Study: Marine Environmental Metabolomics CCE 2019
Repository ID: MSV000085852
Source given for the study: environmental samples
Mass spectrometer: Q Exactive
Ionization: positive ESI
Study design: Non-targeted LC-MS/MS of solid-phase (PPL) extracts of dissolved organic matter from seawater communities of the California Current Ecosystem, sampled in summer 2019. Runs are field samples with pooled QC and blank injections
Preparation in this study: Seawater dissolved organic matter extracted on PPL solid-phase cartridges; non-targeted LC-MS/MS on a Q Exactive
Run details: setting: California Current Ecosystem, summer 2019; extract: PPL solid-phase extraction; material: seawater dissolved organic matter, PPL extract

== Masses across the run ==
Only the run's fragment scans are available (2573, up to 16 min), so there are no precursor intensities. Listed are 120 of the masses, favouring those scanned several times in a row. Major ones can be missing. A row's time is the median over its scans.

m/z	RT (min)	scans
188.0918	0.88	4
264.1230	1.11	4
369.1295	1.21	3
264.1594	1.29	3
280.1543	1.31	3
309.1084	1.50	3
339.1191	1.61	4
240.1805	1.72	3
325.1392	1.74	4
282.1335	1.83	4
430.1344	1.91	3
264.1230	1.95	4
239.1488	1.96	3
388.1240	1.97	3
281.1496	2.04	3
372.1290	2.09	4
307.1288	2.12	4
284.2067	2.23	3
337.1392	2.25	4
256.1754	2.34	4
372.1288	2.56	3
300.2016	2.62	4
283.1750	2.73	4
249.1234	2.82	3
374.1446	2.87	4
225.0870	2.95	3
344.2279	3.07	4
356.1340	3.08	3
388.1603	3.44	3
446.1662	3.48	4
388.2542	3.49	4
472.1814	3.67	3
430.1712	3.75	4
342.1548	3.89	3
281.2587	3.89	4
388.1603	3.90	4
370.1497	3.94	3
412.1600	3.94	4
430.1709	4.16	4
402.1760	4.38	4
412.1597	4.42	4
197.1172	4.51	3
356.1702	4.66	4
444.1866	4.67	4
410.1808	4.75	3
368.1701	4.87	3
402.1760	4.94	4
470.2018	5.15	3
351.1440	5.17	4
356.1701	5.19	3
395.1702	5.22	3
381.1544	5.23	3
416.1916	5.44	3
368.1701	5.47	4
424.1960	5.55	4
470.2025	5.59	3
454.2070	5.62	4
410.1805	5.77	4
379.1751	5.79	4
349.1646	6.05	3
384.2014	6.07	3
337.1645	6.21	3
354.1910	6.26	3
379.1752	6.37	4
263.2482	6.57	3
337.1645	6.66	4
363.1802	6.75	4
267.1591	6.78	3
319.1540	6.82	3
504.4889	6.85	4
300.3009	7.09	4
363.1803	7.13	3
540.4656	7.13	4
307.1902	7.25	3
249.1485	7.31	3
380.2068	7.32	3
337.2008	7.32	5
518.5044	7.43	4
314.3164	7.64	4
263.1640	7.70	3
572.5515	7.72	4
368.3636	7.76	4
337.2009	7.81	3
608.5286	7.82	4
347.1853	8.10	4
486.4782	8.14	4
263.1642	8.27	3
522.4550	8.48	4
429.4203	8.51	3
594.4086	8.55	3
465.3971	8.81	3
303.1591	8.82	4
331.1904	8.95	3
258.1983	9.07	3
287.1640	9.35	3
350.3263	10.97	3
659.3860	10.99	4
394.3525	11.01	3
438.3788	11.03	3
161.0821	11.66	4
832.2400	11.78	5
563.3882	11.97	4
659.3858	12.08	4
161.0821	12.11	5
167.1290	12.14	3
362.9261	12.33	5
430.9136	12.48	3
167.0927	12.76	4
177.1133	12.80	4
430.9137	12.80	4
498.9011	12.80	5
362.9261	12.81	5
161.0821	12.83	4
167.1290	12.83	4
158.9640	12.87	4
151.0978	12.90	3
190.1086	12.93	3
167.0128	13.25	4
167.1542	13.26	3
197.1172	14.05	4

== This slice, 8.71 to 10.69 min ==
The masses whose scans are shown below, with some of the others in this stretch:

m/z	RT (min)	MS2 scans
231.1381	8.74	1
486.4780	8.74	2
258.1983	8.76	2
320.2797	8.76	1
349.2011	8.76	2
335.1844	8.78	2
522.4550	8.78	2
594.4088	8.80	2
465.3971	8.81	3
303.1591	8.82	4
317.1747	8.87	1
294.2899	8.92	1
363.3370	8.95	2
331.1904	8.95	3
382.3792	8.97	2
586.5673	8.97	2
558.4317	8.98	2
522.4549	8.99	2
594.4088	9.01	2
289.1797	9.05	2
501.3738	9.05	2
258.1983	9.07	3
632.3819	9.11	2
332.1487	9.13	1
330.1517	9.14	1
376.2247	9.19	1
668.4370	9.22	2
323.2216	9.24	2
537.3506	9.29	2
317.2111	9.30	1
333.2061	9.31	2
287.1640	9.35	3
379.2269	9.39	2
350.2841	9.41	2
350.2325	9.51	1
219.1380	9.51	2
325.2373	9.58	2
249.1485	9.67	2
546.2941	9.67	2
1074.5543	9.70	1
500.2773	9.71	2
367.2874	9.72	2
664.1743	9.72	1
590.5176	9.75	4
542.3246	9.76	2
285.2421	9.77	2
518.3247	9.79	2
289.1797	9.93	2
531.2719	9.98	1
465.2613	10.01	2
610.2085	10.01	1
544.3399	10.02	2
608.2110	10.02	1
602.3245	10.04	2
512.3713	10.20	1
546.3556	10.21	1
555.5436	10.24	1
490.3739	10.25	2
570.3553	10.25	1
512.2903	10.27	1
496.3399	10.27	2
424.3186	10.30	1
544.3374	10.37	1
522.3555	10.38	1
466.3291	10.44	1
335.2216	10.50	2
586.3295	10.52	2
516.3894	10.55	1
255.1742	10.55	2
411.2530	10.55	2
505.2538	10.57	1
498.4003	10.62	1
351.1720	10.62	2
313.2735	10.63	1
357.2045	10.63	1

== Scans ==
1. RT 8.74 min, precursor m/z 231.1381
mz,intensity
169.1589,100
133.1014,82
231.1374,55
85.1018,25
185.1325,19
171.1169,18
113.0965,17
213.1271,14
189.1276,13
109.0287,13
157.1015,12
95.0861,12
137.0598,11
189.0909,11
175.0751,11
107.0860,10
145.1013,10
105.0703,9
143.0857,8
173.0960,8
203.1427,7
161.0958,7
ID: Ion formula C15H19O2+; adduct and structure open. Estimated probability 1.00.
Peak formulas, by exact mass: 85.1018 C6H13+; 95.0861 C7H11+; 105.0703 C8H9+; 107.0860 C8H11+; 109.0287 C6H5O2+; 113.0965 C7H13O+; 137.0598 C8H9O2+ loss of C7H10; 143.0857 C11H11+ loss of C4H8O2; 145.1013 C11H13+ loss of C4H6O2; 157.1015 C12H13+ loss of C3H6O2; 161.0958 C11H13O+ loss of C4H6O; 171.1169 C13H15+ loss of C2H4O2; 173.0960 C12H13O+ loss of C3H6O; 175.0751 C11H11O2+ loss of C4H8; 185.1325 C14H17+ loss of CH2O2; 189.0909 C12H13O2+ loss of C3H6; 189.1276 C13H17O+ loss of C2H2O; 203.1427 C14H19O+ loss of CO; 213.1271 C15H17O+ loss of H2O; 231.1374 C15H19O2+ (precursor)

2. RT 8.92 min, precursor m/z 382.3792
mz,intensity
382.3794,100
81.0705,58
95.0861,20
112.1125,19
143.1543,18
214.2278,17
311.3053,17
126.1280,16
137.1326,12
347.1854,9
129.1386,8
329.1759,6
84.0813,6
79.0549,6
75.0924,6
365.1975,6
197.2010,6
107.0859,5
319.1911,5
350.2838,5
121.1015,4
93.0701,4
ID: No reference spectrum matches. Tentative formulas, best first: C23H48N3O+, score 0.57. The first would be C23H47N3O as [M+H]+. Under C23H48N3O+: assigned ions: 214.2278 C12H28N3+, 197.2010 C12H25N2+, 143.1543 C8H19N2+, 137.1326 C10H17+, 129.1386 C7H17N2+, 126.1280 C8H16N+, 112.1125 C7H14N+, 107.0859 C8H11+, 95.0861 C7H11+, 93.0701 C7H9+, 84.0813 C5H10N+, 81.0705 C6H9+, 79.0549 C6H7+, 75.0924 C3H11N2+.

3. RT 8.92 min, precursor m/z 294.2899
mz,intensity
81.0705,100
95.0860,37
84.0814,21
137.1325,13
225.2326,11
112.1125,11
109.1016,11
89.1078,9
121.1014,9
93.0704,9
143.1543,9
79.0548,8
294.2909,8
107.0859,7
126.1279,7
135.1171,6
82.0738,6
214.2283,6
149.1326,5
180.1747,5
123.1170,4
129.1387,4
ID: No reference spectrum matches. Tentative formulas, best first: C18H36N3+, score 0.31. Small ions: 149.1326 C11H17+, 143.1543 C8H19N2+, 137.1325 C10H17+, 135.1171 C10H15+, 126.1279 C8H16N+, 112.1125 C7H14N+, 109.1016 C8H13+, 107.0859 C8H11+, 95.0860 C7H11+, 93.0704 C7H9+, 89.1078 C4H13N2+, 84.0814 C5H10N+, 81.0705 C6H9+, 79.0548 C6H7+. Commonly read as 84.0814 (lysine or pipecolate immonium), though other structures fit.

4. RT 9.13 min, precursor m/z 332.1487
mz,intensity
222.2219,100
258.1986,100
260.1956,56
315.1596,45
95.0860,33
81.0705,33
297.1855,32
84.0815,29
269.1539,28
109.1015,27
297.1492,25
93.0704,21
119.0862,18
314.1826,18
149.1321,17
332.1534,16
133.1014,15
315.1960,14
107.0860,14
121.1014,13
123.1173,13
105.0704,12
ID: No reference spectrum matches. Formula: undetermined. Small ions: 123.1173 C9H15+, 119.0862 C9H11+, 109.1015 C8H13+, 107.0860 C8H11+, 105.0704 C8H9+, 95.0860 C7H11+, 93.0704 C7H9+, 81.0705 C6H9+.

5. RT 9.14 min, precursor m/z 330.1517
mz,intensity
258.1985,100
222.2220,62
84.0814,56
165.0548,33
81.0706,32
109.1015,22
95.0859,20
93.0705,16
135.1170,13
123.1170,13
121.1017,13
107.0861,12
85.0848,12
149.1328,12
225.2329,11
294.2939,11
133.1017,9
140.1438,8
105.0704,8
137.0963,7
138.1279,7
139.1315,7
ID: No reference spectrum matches. Formula: undetermined. Small ions: 149.1328 C11H17+, 140.1438 C9H18N+, 138.1279 C9H16N+, 137.0963 C9H13O+, 135.1170 C10H15+, 123.1170 C9H15+, 109.1015 C8H13+, 107.0861 C8H11+, 105.0704 C8H9+, 95.0859 C7H11+, 93.0705 C7H9+, 84.0814 C5H10N+. Commonly read as 84.0814 (lysine or pipecolate immonium), though other structures fit.

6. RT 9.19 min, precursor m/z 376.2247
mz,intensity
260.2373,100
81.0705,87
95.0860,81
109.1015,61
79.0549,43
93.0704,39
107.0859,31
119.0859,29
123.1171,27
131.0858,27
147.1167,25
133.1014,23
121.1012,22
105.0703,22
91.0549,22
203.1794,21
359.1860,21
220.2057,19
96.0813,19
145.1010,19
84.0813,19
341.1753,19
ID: Tentative composition C18H35NO5P+. Estimated probability 0.75.
Peak formulas, by exact mass: 79.0549 C6H7+; 81.0705 C6H9+; 84.0813 C5H10N+; 91.0549 C7H7+; 93.0704 C7H9+; 95.0860 C7H11+; 96.0813 C6H10N+; 105.0703 C8H9+; 107.0859 C8H11+; 109.1015 C8H13+; 119.0859 C9H11+; 123.1171 C9H15+; 131.0858 C10H11+; 145.1010 C11H13+; 147.1167 C11H15+; 203.1794 C15H23+; 220.2057 C15H26N+

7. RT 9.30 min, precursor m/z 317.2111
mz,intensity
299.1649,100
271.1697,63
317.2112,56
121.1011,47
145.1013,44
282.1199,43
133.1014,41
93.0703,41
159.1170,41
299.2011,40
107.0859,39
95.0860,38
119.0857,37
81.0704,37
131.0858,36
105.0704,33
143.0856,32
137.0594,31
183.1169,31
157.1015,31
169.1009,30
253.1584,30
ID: Ion formula C20H29O3+; adduct and structure open. Estimated probability 1.00.
Peak formulas, by exact mass: 81.0704 C6H9+; 93.0703 C7H9+; 95.0860 C7H11+; 105.0704 C8H9+; 107.0859 C8H11+; 119.0857 C9H11+; 131.0858 C10H11+; 137.0594 C8H9O2+; 143.0856 C11H11+; 145.1013 C11H13+; 157.1015 C12H13+; 159.1170 C12H15+; 169.1009 C13H13+; 183.1169 C14H15+; 271.1697 C18H23O2+ loss of C2H6O; 299.2011 C20H27O2+ loss of H2O; 317.2112 C20H29O3+ (precursor)

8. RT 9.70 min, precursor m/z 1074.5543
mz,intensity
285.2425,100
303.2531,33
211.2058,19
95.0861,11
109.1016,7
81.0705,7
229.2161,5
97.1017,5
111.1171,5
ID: Likely the lipid SQMG 14:0 (C23H44O11S, [2M+NH4]+). This ion alone may not settle the call. Estimated probability 0.72.
Peak formulas, by exact mass: 81.0705 C6H9+; 95.0861 C7H11+; 97.1017 C7H13+; 109.1016 C8H13+; 111.1171 C8H15+; 211.2058 C14H27O+; 229.2161 C14H29O2+; 285.2425 C17H33O3+; 303.2531 C17H35O4+

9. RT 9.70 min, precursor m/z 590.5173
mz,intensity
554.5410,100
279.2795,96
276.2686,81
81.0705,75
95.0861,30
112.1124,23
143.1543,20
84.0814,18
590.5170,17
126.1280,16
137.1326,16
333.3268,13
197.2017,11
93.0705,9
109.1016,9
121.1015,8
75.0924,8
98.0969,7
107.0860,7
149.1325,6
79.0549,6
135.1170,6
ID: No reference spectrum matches. Formula: undetermined. Small ions: 149.1325 C11H17+, 143.1543 C8H19N2+, 137.1326 C10H17+, 135.1170 C10H15+, 126.1280 C8H16N+, 112.1124 C7H14N+, 109.1016 C8H13+, 107.0860 C8H11+, 98.0969 C6H12N+, 95.0861 C7H11+, 93.0705 C7H9+, 84.0814 C5H10N+, 81.0705 C6H9+, 79.0549 C6H7+, 75.0924 C3H11N2+. Commonly read as 84.0814 (lysine or pipecolate immonium), though other structures fit.

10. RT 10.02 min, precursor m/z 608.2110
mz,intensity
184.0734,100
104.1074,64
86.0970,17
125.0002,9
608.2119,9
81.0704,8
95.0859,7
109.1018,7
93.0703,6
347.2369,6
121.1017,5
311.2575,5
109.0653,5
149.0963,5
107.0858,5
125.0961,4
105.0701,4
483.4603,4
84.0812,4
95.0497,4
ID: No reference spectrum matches. Formula: undetermined. Small ions: 109.1018 C8H13+, 104.1074 C5H14NO+, 95.0859 C7H11+, 93.0703 C7H9+, 86.0970 C5H12N+, 81.0704 C6H9+. Commonly read as 104.1074 (choline), though other structures fit.

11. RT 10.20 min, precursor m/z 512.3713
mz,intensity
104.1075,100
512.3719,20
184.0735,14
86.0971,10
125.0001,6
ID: Ion formula C25H55NO7P+; adduct and structure open. Estimated probability 0.96. Class: Glycerophospholipids.
Peak formulas, by exact mass: 86.0971 C5H12N+; 104.1075 C5H14NO+; 125.0001 C2H6O4P+; 184.0735 C5H15NO4P+; 512.3719 C25H55NO7P+ (precursor)

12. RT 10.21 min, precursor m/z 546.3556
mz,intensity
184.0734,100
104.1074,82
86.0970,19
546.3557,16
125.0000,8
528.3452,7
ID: Level 3: LPC 20:3 | C28H52NO7P | [M+H]+.
Peak formulas, by exact mass: 86.0970 C5H12N+; 104.1074 C5H14NO+; 125.0000 C2H6O4P+; 184.0734 C5H15NO4P+; 528.3452 C28H51NO6P+ loss of H2O; 546.3557 C28H53NO7P+ (precursor)

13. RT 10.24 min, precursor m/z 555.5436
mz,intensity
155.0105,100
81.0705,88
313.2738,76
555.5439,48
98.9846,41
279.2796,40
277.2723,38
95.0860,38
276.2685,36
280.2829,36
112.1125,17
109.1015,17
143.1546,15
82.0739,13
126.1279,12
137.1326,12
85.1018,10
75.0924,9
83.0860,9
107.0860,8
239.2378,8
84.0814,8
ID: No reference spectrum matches. Formula: undetermined. Small ions: 143.1546 C8H19N2+, 137.1326 C10H17+, 126.1279 C8H16N+, 112.1125 C7H14N+, 109.1015 C8H13+, 107.0860 C8H11+, 95.0860 C7H11+, 85.1018 C6H13+, 84.0814 C5H10N+, 83.0860 C6H11+, 81.0705 C6H9+.

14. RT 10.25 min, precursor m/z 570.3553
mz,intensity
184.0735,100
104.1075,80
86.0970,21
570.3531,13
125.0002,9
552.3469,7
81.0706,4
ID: [M+H]+ of LPC 22:5, C30H52NO7P (rule-based lipid annotation).
Peak formulas, by exact mass: 81.0706 C6H9+; 86.0970 C5H12N+; 104.1075 C5H14NO+; 125.0002 C2H6O4P+; 184.0735 C5H15NO4P+; 552.3469 C30H51NO6P+ loss of H2O; 570.3531 C30H53NO7P+ (precursor)

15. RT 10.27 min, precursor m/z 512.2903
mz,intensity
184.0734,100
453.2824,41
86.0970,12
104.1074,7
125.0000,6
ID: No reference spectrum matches. Formula: undetermined. Small ions: 104.1074 C5H14NO+, 86.0970 C5H12N+.

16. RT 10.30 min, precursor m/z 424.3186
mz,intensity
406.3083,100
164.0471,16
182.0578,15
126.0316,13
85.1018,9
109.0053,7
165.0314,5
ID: Likely formula C21H46NO5P ([M+H]+, ion C21H47NO5P+). Estimated probability 0.97.
Peak formulas, by exact mass: 85.1018 C6H13+; 109.0053 C2H6O3P+; 126.0316 C2H9NO3P+; 164.0471 C5H11NO3P+; 165.0314 C5H10O4P+; 182.0578 C5H13NO4P+; 406.3083 C21H45NO4P+ loss of H2O
Possible structures for C21H46NO5P [M+H]+ (probability): CCCCCCCCCCCCCCCCOCC(O)COP(=O)(O)CCN (in silico) 0.17; other 0.83

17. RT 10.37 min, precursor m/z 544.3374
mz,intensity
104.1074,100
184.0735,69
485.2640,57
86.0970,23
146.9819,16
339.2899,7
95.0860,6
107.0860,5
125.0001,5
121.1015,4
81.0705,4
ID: Likely formula C26H52NO7P ([M+Na]+, ion C26H52NNaO7P+). Estimated probability 0.78.
Peak formulas, by exact mass: 81.0705 C6H9+; 86.0970 C5H12N+; 95.0860 C7H11+; 104.1074 C5H14NO+; 107.0860 C8H11+; 146.9819 C2H5NaO4P+; 339.2899 C21H39O3+; 485.2640 C23H43NaO7P+ loss of C3H9N

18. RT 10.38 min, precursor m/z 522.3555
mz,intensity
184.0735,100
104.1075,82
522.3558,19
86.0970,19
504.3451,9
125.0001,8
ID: Comes out with scan 17, and the two masses fit one molecule, C26H52NO7P, as [M+Na]+ there and [M+H]+ here. [M+H]+ of LPC 18:1, C26H52NO7P (rule-based lipid annotation).
Peak formulas, by exact mass: 86.0970 C5H12N+; 104.1075 C5H14NO+; 125.0001 C2H6O4P+; 184.0735 C5H15NO4P+; 504.3451 C26H51NO6P+ loss of H2O; 522.3558 C26H53NO7P+ (precursor)

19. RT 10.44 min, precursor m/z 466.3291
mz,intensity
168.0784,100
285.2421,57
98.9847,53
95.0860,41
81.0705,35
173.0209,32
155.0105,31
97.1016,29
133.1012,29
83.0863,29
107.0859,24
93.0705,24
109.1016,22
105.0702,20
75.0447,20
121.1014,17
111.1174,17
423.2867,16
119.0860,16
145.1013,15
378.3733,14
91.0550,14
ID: Likely formula C23H48NO6P ([M+H]+, ion C23H49NO6P+). This scan alone may not settle the call. Estimated probability 0.92.
Peak formulas, by exact mass: 75.0447 C3H7O2+; 81.0705 C6H9+; 83.0863 C6H11+; 91.0550 C7H7+; 93.0705 C7H9+; 95.0860 C7H11+; 97.1016 C7H13+; 98.9847 H4O4P+; 105.0702 C8H9+; 107.0859 C8H11+; 109.1016 C8H13+; 111.1174 C8H15+; 119.0860 C9H11+; 145.1013 C11H13+; 155.0105 C3H8O5P+; 168.0784 C5H15NO3P+; 173.0209 C3H10O6P+

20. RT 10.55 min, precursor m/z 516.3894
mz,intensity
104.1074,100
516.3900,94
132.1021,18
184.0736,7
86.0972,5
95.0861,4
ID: Tentatively LDGCC 18:1, CCCCCCCCC=CCCCCCCCC(=O)OCC(O)COC(OCC[N+](C)(C)C)C(=O)[O-] or a related isomer (C28H53NO7, [M+H]+). This scan alone may not settle the call. Estimated probability 0.59.
Peak formulas, by exact mass: 86.0972 C5H12N+; 95.0861 C7H11+; 104.1074 C5H14NO+; 132.1021 C6H14NO2+; 516.3900 C28H54NO7+ (precursor)

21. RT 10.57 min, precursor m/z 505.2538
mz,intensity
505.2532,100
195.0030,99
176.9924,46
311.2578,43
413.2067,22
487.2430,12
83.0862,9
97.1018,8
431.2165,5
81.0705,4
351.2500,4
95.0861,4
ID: [M+Na]+ of LPG 16:1, C22H43O9P. Estimated probability 0.97.
Peak formulas, by exact mass: 81.0705 C6H9+; 83.0862 C6H11+; 95.0861 C7H11+; 97.1018 C7H13+; 176.9924 C3H7NaO5P+; 195.0030 C3H9NaO6P+; 413.2067 C19H35NaO6P+ loss of C3H8O3; 505.2532 C22H43NaO9P+ (precursor)

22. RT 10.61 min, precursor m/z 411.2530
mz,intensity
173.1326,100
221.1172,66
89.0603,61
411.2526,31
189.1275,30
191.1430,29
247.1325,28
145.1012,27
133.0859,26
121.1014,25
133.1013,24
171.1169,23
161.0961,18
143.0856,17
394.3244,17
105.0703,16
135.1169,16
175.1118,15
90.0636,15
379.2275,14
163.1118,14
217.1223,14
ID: Ion formula C26H35O4+; adduct and structure open. Estimated probability 0.94.
Peak formulas, by exact mass: 105.0703 C8H9+; 135.1169 C10H15+; 143.0856 C11H11+; 145.1012 C11H13+; 161.0961 C11H13O+; 163.1118 C11H15O+; 171.1169 C13H15+; 173.1326 C13H17+; 175.1118 C12H15O+; 189.1275 C13H17O+; 191.1430 C13H19O+; 217.1223 C14H17O2+; 221.1172 C13H17O3+; 379.2275 C25H31O3+ loss of CH4O; 411.2526 C26H35O4+ (precursor)

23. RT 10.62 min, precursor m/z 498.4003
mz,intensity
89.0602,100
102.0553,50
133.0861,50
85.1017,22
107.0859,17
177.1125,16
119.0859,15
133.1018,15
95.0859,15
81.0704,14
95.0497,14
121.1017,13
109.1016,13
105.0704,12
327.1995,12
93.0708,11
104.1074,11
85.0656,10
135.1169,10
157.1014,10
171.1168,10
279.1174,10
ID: Ion formula C25H56NO8+; adduct and structure open. Estimated probability 1.00.
Peak formulas, by exact mass: 81.0704 C6H9+; 85.0656 C5H9O+; 85.1017 C6H13+; 89.0602 C4H9O2+; 93.0708 C7H9+; 95.0497 C6H7O+; 95.0859 C7H11+; 105.0704 C8H9+; 107.0859 C8H11+; 109.1016 C8H13+; 119.0859 C9H11+; 135.1169 C10H15+; 157.1014 C12H13+; 171.1168 C13H15+; 177.1125 C8H17O4+

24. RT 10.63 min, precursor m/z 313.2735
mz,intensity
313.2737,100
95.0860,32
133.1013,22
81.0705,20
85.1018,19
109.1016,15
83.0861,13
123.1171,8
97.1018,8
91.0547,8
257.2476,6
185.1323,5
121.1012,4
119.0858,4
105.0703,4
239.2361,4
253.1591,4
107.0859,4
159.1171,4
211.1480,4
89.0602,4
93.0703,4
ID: Ion formula C19H37O3+; adduct and structure open. Estimated probability 1.00.
Peak formulas, by exact mass: 81.0705 C6H9+; 83.0861 C6H11+; 85.1018 C6H13+; 91.0547 C7H7+; 93.0703 C7H9+; 95.0860 C7H11+; 97.1018 C7H13+; 105.0703 C8H9+; 107.0859 C8H11+; 109.1016 C8H13+; 119.0858 C9H11+; 123.1171 C9H15+; 159.1171 C12H15+; 257.2476 C16H33O2+ loss of C3H4O; 313.2737 C19H37O3+ (precursor)

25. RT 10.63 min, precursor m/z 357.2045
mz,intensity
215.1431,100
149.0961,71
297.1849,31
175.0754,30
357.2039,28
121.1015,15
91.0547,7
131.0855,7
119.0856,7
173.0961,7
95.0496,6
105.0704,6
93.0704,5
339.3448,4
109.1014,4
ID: Ion formula C22H29O4+; adduct and structure open. Estimated probability 0.99. Class: Prenol lipids.
Peak formulas, by exact mass: 91.0547 C7H7+; 93.0704 C7H9+; 95.0496 C6H7O+; 105.0704 C8H9+; 109.1014 C8H13+; 119.0856 C9H11+; 131.0855 C10H11+; 149.0961 C10H13O+; 173.0961 C12H13O+; 175.0754 C11H11O2+; 215.1431 C15H19O+; 297.1849 C20H25O2+ loss of C2H4O2; 357.2039 C22H29O4+ (precursor)

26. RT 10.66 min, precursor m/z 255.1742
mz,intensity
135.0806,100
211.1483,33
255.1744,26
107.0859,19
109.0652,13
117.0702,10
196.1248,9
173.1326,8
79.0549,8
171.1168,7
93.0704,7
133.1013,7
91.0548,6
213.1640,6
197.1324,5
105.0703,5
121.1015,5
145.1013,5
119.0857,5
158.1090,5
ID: Ion formula C18H23O+; adduct and structure open. Estimated probability 0.99.
Peak formulas, by exact mass: 79.0549 C6H7+; 91.0548 C7H7+; 93.0704 C7H9+; 105.0703 C8H9+; 107.0859 C8H11+; 109.0652 C7H9O+; 117.0702 C9H9+; 119.0857 C9H11+; 135.0806 C9H11O+; 145.1013 C11H13+; 171.1168 C13H15+ loss of C5H8O; 173.1326 C13H17+ loss of C5H6O; 197.1324 C15H17+ loss of C3H6O; 211.1483 C16H19+ loss of C2H4O; 213.1640 C16H21+ loss of C2H2O; 255.1744 C18H23O+ (precursor)

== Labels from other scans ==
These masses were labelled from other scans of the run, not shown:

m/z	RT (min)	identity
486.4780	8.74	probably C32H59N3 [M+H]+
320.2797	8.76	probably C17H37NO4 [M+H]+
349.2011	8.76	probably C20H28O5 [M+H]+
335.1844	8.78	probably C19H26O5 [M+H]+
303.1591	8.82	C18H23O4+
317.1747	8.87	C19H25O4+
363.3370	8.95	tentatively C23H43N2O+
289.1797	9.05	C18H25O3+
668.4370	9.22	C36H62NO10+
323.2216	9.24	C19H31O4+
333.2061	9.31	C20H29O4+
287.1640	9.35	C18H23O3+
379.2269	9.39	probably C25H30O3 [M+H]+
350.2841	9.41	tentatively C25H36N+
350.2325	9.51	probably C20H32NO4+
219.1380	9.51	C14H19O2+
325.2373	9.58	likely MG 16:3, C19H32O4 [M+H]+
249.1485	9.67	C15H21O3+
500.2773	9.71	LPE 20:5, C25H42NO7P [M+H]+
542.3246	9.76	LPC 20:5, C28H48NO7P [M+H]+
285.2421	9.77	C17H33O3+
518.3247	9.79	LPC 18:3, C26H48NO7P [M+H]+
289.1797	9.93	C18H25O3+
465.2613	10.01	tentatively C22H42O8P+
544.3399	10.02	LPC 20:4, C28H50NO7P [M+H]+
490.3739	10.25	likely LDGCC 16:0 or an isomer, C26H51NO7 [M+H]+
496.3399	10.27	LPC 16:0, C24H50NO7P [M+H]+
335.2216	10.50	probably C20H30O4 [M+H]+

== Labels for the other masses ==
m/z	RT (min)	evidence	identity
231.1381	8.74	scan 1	C15H19O2+
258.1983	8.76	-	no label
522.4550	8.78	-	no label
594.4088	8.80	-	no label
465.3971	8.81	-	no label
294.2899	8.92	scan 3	no label
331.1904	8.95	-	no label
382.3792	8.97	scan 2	no label
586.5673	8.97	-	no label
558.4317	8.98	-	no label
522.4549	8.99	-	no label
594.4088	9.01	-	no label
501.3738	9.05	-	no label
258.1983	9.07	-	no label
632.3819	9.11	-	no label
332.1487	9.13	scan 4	no label
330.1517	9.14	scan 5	no label
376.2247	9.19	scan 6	tentatively C18H35NO5P+
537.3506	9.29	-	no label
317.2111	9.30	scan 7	C20H29O3+
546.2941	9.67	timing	probably [M+NH4]+ of the molecule that gives 1074.5543 (likely SQMG 14:0)
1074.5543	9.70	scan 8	likely SQMG 14:0, C23H44O11S [2M+NH4]+
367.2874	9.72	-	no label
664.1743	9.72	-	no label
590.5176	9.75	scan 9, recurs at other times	no label (perhaps background, or a peak's tail)
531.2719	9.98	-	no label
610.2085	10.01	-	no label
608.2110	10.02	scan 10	no label
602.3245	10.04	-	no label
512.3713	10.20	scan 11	C25H55NO7P+
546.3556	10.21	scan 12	LPC 20:3, C28H52NO7P [M+H]+
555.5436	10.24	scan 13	no label
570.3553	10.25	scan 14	LPC 22:5, C30H52NO7P [M+H]+
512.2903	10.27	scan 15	no label
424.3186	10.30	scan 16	probably C21H46NO5P [M+H]+
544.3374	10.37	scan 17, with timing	probably [M+Na]+ of the molecule that gives 522.3555 (LPC 18:1)
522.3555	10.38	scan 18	LPC 18:1, C26H52NO7P [M+H]+
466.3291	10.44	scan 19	probably C23H48NO6P [M+H]+
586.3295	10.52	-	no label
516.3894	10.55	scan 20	tentatively LDGCC 18:1 or an isomer, C28H53NO7 [M+H]+
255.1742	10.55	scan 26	C18H23O+
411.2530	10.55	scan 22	C26H35O4+
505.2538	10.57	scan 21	LPG 16:1, C22H43O9P [M+Na]+
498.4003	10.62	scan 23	C25H56NO8+
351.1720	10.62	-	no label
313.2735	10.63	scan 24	C19H37O3+
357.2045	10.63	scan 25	C22H29O4+

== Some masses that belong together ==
- At 9.70 min, 2 masses probably come from one molecule, likely SQMG 14:0 (C23H44O11S): 1074.5543 [2M+NH4]+ and 546.2941 [M+NH4]+.
- At 10.38 min, 2 masses probably come from one molecule, LPC 18:1 (C26H52NO7P): 522.3555 [M+H]+ and 544.3374 [M+Na]+.